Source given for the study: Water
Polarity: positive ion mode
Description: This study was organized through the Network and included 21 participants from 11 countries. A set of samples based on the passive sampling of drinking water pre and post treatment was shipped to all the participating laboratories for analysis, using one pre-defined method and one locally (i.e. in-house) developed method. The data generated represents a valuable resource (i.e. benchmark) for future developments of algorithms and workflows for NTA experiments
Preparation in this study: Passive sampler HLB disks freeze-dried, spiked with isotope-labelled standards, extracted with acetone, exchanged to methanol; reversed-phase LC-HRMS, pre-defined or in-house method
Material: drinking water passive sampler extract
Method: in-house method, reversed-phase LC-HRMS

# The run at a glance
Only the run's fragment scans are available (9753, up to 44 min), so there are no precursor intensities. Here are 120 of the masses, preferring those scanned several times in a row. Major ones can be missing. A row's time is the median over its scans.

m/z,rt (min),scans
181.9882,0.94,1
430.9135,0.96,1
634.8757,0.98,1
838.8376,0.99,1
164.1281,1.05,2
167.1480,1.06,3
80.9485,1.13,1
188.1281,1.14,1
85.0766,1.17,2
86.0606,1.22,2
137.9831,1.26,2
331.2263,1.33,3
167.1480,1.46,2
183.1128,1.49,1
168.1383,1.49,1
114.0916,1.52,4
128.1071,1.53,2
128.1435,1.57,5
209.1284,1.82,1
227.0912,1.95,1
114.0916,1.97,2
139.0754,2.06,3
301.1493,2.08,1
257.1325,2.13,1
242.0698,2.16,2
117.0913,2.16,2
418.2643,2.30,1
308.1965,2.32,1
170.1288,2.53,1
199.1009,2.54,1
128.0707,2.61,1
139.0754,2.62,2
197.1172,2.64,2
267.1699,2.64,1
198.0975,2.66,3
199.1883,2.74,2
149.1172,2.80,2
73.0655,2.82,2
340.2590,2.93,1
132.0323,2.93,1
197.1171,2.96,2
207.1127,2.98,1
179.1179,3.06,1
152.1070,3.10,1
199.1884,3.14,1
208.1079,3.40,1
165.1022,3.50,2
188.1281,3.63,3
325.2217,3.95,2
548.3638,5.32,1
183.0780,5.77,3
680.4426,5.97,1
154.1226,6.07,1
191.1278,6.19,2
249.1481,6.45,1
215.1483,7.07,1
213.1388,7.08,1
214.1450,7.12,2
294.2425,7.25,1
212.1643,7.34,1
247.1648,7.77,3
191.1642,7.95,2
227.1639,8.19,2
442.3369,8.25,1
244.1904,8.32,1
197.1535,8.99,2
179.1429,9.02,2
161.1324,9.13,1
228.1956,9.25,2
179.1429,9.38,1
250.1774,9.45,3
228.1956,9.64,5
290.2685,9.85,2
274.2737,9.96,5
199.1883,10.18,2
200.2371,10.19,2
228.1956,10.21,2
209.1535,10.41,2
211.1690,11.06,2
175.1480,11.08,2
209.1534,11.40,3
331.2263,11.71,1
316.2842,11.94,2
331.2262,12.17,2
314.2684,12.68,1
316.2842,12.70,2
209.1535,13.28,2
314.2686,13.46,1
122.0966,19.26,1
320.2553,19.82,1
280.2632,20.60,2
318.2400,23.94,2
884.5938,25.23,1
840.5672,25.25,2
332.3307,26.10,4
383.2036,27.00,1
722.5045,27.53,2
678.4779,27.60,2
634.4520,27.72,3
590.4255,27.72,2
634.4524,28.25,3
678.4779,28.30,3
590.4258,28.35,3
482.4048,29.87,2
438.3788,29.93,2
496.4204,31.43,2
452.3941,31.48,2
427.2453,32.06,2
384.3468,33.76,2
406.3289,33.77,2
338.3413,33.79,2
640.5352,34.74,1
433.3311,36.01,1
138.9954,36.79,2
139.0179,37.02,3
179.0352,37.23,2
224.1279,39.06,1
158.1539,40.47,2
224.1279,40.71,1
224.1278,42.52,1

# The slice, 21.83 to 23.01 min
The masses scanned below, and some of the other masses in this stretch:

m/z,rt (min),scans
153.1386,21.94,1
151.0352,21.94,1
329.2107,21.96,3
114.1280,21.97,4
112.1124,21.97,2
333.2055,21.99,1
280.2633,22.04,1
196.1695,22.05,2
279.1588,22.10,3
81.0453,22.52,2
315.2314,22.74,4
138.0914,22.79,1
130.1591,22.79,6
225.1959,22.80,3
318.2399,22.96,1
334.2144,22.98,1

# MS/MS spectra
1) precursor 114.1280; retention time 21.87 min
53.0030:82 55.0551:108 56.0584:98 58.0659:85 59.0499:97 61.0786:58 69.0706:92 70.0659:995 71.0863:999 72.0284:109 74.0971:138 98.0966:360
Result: Ion formula probably C7H16N+.
Assigned peaks:
55.0551: C4H7+ (loss of C3H9N)
58.0659: C3H8N+ (loss of C4H8)
69.0706: C5H9+ (loss of C2H7N)
70.0659: C4H8N+ (loss of C3H8)
71.0863: C5H11+ (loss of C2H5N)
74.0971: C4H12N+ (loss of C3H4)
98.0966: C6H12N+ (loss of CH4)

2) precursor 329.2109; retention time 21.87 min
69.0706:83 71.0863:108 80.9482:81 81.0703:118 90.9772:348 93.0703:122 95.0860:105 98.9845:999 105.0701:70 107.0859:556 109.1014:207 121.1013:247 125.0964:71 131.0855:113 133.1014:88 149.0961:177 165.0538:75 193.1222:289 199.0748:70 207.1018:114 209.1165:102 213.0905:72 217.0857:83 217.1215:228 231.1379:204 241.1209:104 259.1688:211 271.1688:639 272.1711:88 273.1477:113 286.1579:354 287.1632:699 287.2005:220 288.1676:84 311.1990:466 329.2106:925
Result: C21H29O3+; most likely C21H28O3 as [M+H]+. No structure assigned.
Candidates for C21H28O3 [M+H]+, with the chance of each:
CCCCCc1cc(O)c2c(c1)OC(C)(C)C1=C2C(=O)C(C)CC1 (8%)
CCCCCc1cc(O)c2c(c1)OC(C)(C)C1=C2CC(C)CC1=O (8%)
other (84%)
Assigned peaks:
69.0706: C5H9+
71.0863: C5H11+
81.0703: C6H9+
93.0703: C7H9+
95.0860: C7H11+
105.0701: C8H9+
107.0859: C8H11+
109.1014: C8H13+
121.1013: C9H13+
125.0964: C8H13O+
131.0855: C10H11+
133.1014: C10H13+
149.0961: C10H13O+
165.0538: C9H9O3+
193.1222: C12H17O2+
199.0748: C13H11O2+
207.1018: C12H15O3+
209.1165: C12H17O3+
213.0905: C14H13O2+
217.0857: C13H13O3+
217.1215: C14H17O2+
231.1379: C15H19O2+ (loss of C6H10O)
259.1688: C17H23O2+ (loss of C4H6O)
271.1688: C18H23O2+ (loss of C3H6O)
273.1477: C17H21O3+ (loss of C4H8)
287.1632: C18H23O3+ (loss of C3H6)
287.2005: C19H27O2+ (loss of C2H2O)
329.2106: C21H29O3+ (precursor)

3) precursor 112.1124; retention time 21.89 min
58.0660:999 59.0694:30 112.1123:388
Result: Ion formula probably C7H14N+. This spectrum alone may not be enough to confirm it.
Candidates for C7H14N [M]+, with the chance of each:
1,1-dimethyl-3,6-dihydro-2H-pyridin-1-ium, C[N+]1(C)CC=CCC1 (22%)
other (78%)
Assigned peaks:
58.0660: C3H8N+ (loss of C4H6)
112.1123: C7H14N+ (precursor)

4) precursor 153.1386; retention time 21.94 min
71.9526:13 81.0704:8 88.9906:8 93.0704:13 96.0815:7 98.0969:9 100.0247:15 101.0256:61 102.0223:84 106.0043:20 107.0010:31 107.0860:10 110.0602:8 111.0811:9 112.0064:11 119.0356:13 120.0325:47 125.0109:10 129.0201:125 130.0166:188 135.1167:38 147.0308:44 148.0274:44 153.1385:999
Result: Ion formula probably C9H17N2+.

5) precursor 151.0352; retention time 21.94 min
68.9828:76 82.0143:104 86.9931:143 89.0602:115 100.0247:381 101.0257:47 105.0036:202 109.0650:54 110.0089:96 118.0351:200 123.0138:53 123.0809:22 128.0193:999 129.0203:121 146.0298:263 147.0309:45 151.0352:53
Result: Reads as magnesium adduct ion (MgC5H7N2O2+).

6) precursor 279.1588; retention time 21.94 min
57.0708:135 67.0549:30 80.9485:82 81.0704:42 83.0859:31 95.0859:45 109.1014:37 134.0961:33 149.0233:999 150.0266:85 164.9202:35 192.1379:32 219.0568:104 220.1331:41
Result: C16H23O4+; most likely C16H22O4 as [M+H]+. No structure assigned.
Assigned peaks:
57.0708: C4H9+
81.0704: C6H9+
95.0859: C7H11+
149.0233: C8H5O3+

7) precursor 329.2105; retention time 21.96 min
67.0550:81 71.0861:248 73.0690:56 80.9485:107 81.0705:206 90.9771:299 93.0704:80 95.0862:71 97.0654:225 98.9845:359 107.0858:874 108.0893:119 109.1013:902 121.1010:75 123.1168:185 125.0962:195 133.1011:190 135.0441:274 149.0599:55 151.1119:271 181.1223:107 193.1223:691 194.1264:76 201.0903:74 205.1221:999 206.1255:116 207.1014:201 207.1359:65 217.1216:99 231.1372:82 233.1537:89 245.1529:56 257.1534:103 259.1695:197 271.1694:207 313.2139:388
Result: C21H29O3+; most likely C21H28O3 as [M+H]+. No structure assigned.
Assigned peaks:
67.0550: C5H7+
71.0861: C5H11+
81.0705: C6H9+
93.0704: C7H9+
95.0862: C7H11+
97.0654: C6H9O+
107.0858: C8H11+
109.1013: C8H13+
121.1010: C9H13+
123.1168: C9H15+
125.0962: C8H13O+
133.1011: C10H13+
135.0441: C8H7O2+
149.0599: C9H9O2+
151.1119: C10H15O+
181.1223: C11H17O2+
193.1223: C12H17O2+
201.0903: C13H13O2+
205.1221: C13H17O2+
207.1014: C12H15O3+
217.1216: C14H17O2+
231.1372: C15H19O2+ (loss of C6H10O)
233.1537: C15H21O2+ (loss of C6H8O)
245.1529: C16H21O2+ (loss of C5H8O)
257.1534: C17H21O2+ (loss of C4H8O)
259.1695: C17H23O2+ (loss of C4H6O)
271.1694: C18H23O2+ (loss of C3H6O)

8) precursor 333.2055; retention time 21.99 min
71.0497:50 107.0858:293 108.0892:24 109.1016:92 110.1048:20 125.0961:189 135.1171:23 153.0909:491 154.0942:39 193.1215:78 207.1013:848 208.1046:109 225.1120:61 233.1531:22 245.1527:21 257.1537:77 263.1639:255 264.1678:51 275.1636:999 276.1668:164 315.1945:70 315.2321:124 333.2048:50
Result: Tentatively Cannabichromanon, CCCCCc1cc(O)c2c(c1)OC(C)(C)C(CCC(C)=O)C2=O or a related isomer (C20H28O4, [M+H]+). Class: Benzopyrans.
Candidates for C20H28O4 [M+H]+, with the chance of each:
Cannabichromanon, CCCCCc1cc(O)c2c(c1)OC(C)(C)C(CCC(C)=O)C2=O (47%)
other (53%)
Assigned peaks:
71.0497: C4H7O+
107.0858: C8H11+
109.1016: C8H13+
125.0961: C8H13O+
153.0909: C9H13O2+
193.1215: C12H17O2+
207.1013: C12H15O3+
225.1120: C12H17O4+
257.1537: C17H21O2+ (loss of C3H8O2)
263.1639: C16H23O3+ (loss of C4H6O)
275.1636: C17H23O3+ (loss of C3H6O)
315.1945: C20H27O3+ (loss of H2O)
333.2048: C20H29O4+ (precursor)

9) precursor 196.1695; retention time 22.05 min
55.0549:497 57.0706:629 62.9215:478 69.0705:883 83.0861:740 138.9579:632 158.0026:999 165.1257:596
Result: The ion is C12H22NO+. This scan alone may not settle the call.
Assigned peaks:
55.0549: C4H7+
57.0706: C4H9+
69.0705: C5H9+
83.0861: C6H11+

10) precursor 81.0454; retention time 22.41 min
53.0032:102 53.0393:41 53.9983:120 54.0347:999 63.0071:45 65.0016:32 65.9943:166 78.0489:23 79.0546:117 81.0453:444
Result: Neutral losses: HCN to 54.0347. No confident formula. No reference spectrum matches.

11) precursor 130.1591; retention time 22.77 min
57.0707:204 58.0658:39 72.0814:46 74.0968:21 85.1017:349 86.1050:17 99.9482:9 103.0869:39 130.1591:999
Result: The ion is C8H20N+.
Assigned peaks:
57.0707: C4H9+ (loss of C4H11N)
58.0658: C3H8N+ (loss of C5H12)
72.0814: C4H10N+ (loss of C4H10)
74.0968: C4H12N+ (loss of C4H8)
85.1017: C6H13+ (loss of C2H7N)
130.1591: C8H20N+ (precursor)

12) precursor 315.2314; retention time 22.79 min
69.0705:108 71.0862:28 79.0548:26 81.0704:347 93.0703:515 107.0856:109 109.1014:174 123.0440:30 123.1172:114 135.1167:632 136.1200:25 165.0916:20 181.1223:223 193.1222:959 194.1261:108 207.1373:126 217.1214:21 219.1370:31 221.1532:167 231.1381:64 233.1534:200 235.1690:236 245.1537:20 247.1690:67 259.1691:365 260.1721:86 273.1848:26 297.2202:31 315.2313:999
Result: C21H31O2+; most likely C21H30O2 as [M+H]+. No structure assigned.
Candidates for C21H30O2 [M+H]+, with the chance of each:
delta9-Tetrahydrocannabinol, CCCCCc1cc(O)c2c(c1)OC(C)(C)C1CCC(C)=CC21 (21%)
Cannabidiol, C=C(C)C1CCC(C)=CC1c1c(O)cc(CCCCC)cc1O (19%)
Isotetrahydrocannabinol, C=C(C)C1CCC2(C)CC1c1c(O)cc(CCCCC)cc1O2 (4%)
C=C(C)C1CCC=C(C)C1c1c(O)cc(CCCCC)cc1O (4%)
CC=CC1CCC(C)=CC1c1c(O)cc(CCCCC)cc1O (4%)
other (48%)
Assigned peaks:
69.0705: C5H9+
81.0704: C6H9+
93.0703: C7H9+
107.0856: C8H11+
109.1014: C8H13+
123.1172: C9H15+
135.1167: C10H15+
181.1223: C11H17O2+
193.1222: C12H17O2+
207.1373: C13H19O2+
221.1532: C14H21O2+ (loss of C7H10)
231.1381: C15H19O2+ (loss of C6H12)
233.1534: C15H21O2+ (loss of C6H10)
235.1690: C15H23O2+ (loss of C6H8)
247.1690: C16H23O2+ (loss of C5H8)
259.1691: C17H23O2+ (loss of C4H8)
315.2313: C21H31O2+ (precursor)

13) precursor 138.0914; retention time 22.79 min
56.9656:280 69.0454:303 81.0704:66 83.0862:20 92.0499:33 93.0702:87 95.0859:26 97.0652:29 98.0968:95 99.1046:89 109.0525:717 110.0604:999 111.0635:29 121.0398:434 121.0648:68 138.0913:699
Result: C8H12NO+; most likely C8H11NO as [M+H]+. No structure assigned.
Candidates for C8H11NO [M+H]+, with the chance of each:
4-(ethylamino)phenol, CCNc1ccc(O)cc1 (15%)
other (85%)
Assigned peaks:
81.0704: C6H9+ (loss of C2H3NO)
93.0702: C7H9+ (loss of CH3NO)
109.0525: C6H7NO+•
110.0604: C6H8NO+ (loss of C2H4)
121.0648: C8H9O+ (loss of NH3)
138.0913: C8H12NO+ (precursor)

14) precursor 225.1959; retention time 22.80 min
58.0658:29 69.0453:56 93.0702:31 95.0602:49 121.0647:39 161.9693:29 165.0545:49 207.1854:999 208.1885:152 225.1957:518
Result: C13H25N2O+; most likely C13H24N2O as [M+H]+. No structure assigned.
Candidates for C13H24N2O [M+H]+, with the chance of each:
1-(1H-imidazol-2-yl)decan-1-ol, CCCCCCCCCC(O)c1ncc[nH]1 (36%)
1-(1H-imidazol-2-yl)decan-2-ol, CCCCCCCCC(O)Cc1ncc[nH]1 (12%)
CCCCCCCCCC(O)c1cnc[nH]1 (in silico) (4%)
other (48%)
Assigned peaks:
69.0453: C3H5N2+
95.0602: C5H7N2+
207.1854: C13H23N2+ (loss of H2O)
225.1957: C13H25N2O+ (precursor)

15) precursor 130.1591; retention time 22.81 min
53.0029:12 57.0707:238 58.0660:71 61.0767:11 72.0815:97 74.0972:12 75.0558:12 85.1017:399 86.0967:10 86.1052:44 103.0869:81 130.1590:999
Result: The ion is C8H20N+.
Assigned peaks:
57.0707: C4H9+ (loss of C4H11N)
58.0660: C3H8N+ (loss of C5H12)
72.0815: C4H10N+ (loss of C4H10)
85.1017: C6H13+ (loss of C2H7N)
130.1590: C8H20N+ (precursor)

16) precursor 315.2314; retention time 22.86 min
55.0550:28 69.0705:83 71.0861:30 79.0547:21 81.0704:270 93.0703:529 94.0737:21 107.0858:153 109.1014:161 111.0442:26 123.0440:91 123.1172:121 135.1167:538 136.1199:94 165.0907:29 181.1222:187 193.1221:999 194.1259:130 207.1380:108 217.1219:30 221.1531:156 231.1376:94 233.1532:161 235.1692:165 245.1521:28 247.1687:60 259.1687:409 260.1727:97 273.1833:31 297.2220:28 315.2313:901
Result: C21H31O2+; most likely C21H30O2 as [M+H]+. No structure assigned.
Candidates for C21H30O2 [M+H]+, with the chance of each:
delta9-Tetrahydrocannabinol, CCCCCc1cc(O)c2c(c1)OC(C)(C)C1CCC(C)=CC21 (21%)
Cannabidiol, C=C(C)C1CCC(C)=CC1c1c(O)cc(CCCCC)cc1O (19%)
Isotetrahydrocannabinol, C=C(C)C1CCC2(C)CC1c1c(O)cc(CCCCC)cc1O2 (4%)
C=C(C)C1CCC=C(C)C1c1c(O)cc(CCCCC)cc1O (4%)
CC=CC1CCC(C)=CC1c1c(O)cc(CCCCC)cc1O (4%)
other (48%)
Assigned peaks:
69.0705: C5H9+
81.0704: C6H9+
93.0703: C7H9+
107.0858: C8H11+
109.1014: C8H13+
123.0440: C7H7O2+
123.1172: C9H15+
135.1167: C10H15+
181.1222: C11H17O2+
193.1221: C12H17O2+
207.1380: C13H19O2+
221.1531: C14H21O2+ (loss of C7H10)
231.1376: C15H19O2+ (loss of C6H12)
233.1532: C15H21O2+ (loss of C6H10)
235.1692: C15H23O2+ (loss of C6H8)
247.1687: C16H23O2+ (loss of C5H8)
259.1687: C17H23O2+ (loss of C4H8)
315.2313: C21H31O2+ (precursor)

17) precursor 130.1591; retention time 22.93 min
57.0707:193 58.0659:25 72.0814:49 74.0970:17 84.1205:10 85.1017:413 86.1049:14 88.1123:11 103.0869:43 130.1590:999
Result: The ion is C8H20N+.
Assigned peaks:
57.0707: C4H9+ (loss of C4H11N)
58.0659: C3H8N+ (loss of C5H12)
72.0814: C4H10N+ (loss of C4H10)
74.0970: C4H12N+ (loss of C4H8)
85.1017: C6H13+ (loss of C2H7N)
130.1590: C8H20N+ (precursor)

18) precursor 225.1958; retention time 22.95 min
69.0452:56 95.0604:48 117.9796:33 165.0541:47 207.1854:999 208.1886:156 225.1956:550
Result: C13H25N2O+; most likely C13H24N2O as [M+H]+. No structure assigned.
Candidates for C13H24N2O [M+H]+, with the chance of each:
1-(1H-imidazol-2-yl)decan-1-ol, CCCCCCCCCC(O)c1ncc[nH]1 (36%)
1-(1H-imidazol-2-yl)decan-2-ol, CCCCCCCCC(O)Cc1ncc[nH]1 (12%)
CCCCCCCCCC(O)c1cnc[nH]1 (in silico) (4%)
other (48%)
Assigned peaks:
69.0452: C3H5N2+
95.0604: C5H7N2+
207.1854: C13H23N2+ (loss of H2O)
225.1956: C13H25N2O+ (precursor)

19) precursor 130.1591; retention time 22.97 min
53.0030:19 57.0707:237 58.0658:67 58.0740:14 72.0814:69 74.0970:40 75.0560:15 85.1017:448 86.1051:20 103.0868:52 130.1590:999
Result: The ion is C8H20N+.
Assigned peaks:
57.0707: C4H9+ (loss of C4H11N)
58.0658: C3H8N+ (loss of C5H12)
72.0814: C4H10N+ (loss of C4H10)
74.0970: C4H12N+ (loss of C4H8)
85.1017: C6H13+ (loss of C2H7N)
130.1590: C8H20N+ (precursor)

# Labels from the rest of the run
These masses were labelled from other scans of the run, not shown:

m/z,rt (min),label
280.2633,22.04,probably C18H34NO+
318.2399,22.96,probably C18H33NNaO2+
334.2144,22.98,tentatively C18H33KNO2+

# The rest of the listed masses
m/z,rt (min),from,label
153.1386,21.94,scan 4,tentatively C9H17N2+
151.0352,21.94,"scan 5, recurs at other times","probably a magnesium adduct ion (perhaps background, or a peak's tail)"
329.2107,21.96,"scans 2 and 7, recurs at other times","probably C21H28O3 [M+H]+ (perhaps background, or a peak's tail)"
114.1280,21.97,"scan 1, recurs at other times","tentatively C7H16N+ (perhaps background, or a peak's tail)"
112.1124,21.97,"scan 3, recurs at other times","tentatively C7H14N+ (perhaps background, or a peak's tail)"
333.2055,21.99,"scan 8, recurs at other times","tentatively Cannabichromanon or an isomer, C20H28O4 [M+H]+ (perhaps background, or a peak's tail)"
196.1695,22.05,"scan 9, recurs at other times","probably C12H22NO+ (perhaps background, or a peak's tail)"
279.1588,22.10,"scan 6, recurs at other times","probably C16H22O4 [M+H]+ (perhaps background, or a peak's tail)"
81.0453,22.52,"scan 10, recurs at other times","no label (perhaps background, or a peak's tail)"
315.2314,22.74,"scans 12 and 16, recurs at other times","probably C21H30O2 [M+H]+ (perhaps background, or a peak's tail)"
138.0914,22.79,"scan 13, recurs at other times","probably C8H11NO [M+H]+ (perhaps background, or a peak's tail)"
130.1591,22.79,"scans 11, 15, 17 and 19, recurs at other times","C8H20N+ (perhaps background, or a peak's tail)"
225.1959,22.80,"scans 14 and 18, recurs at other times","probably C13H24N2O [M+H]+ (perhaps background, or a peak's tail)"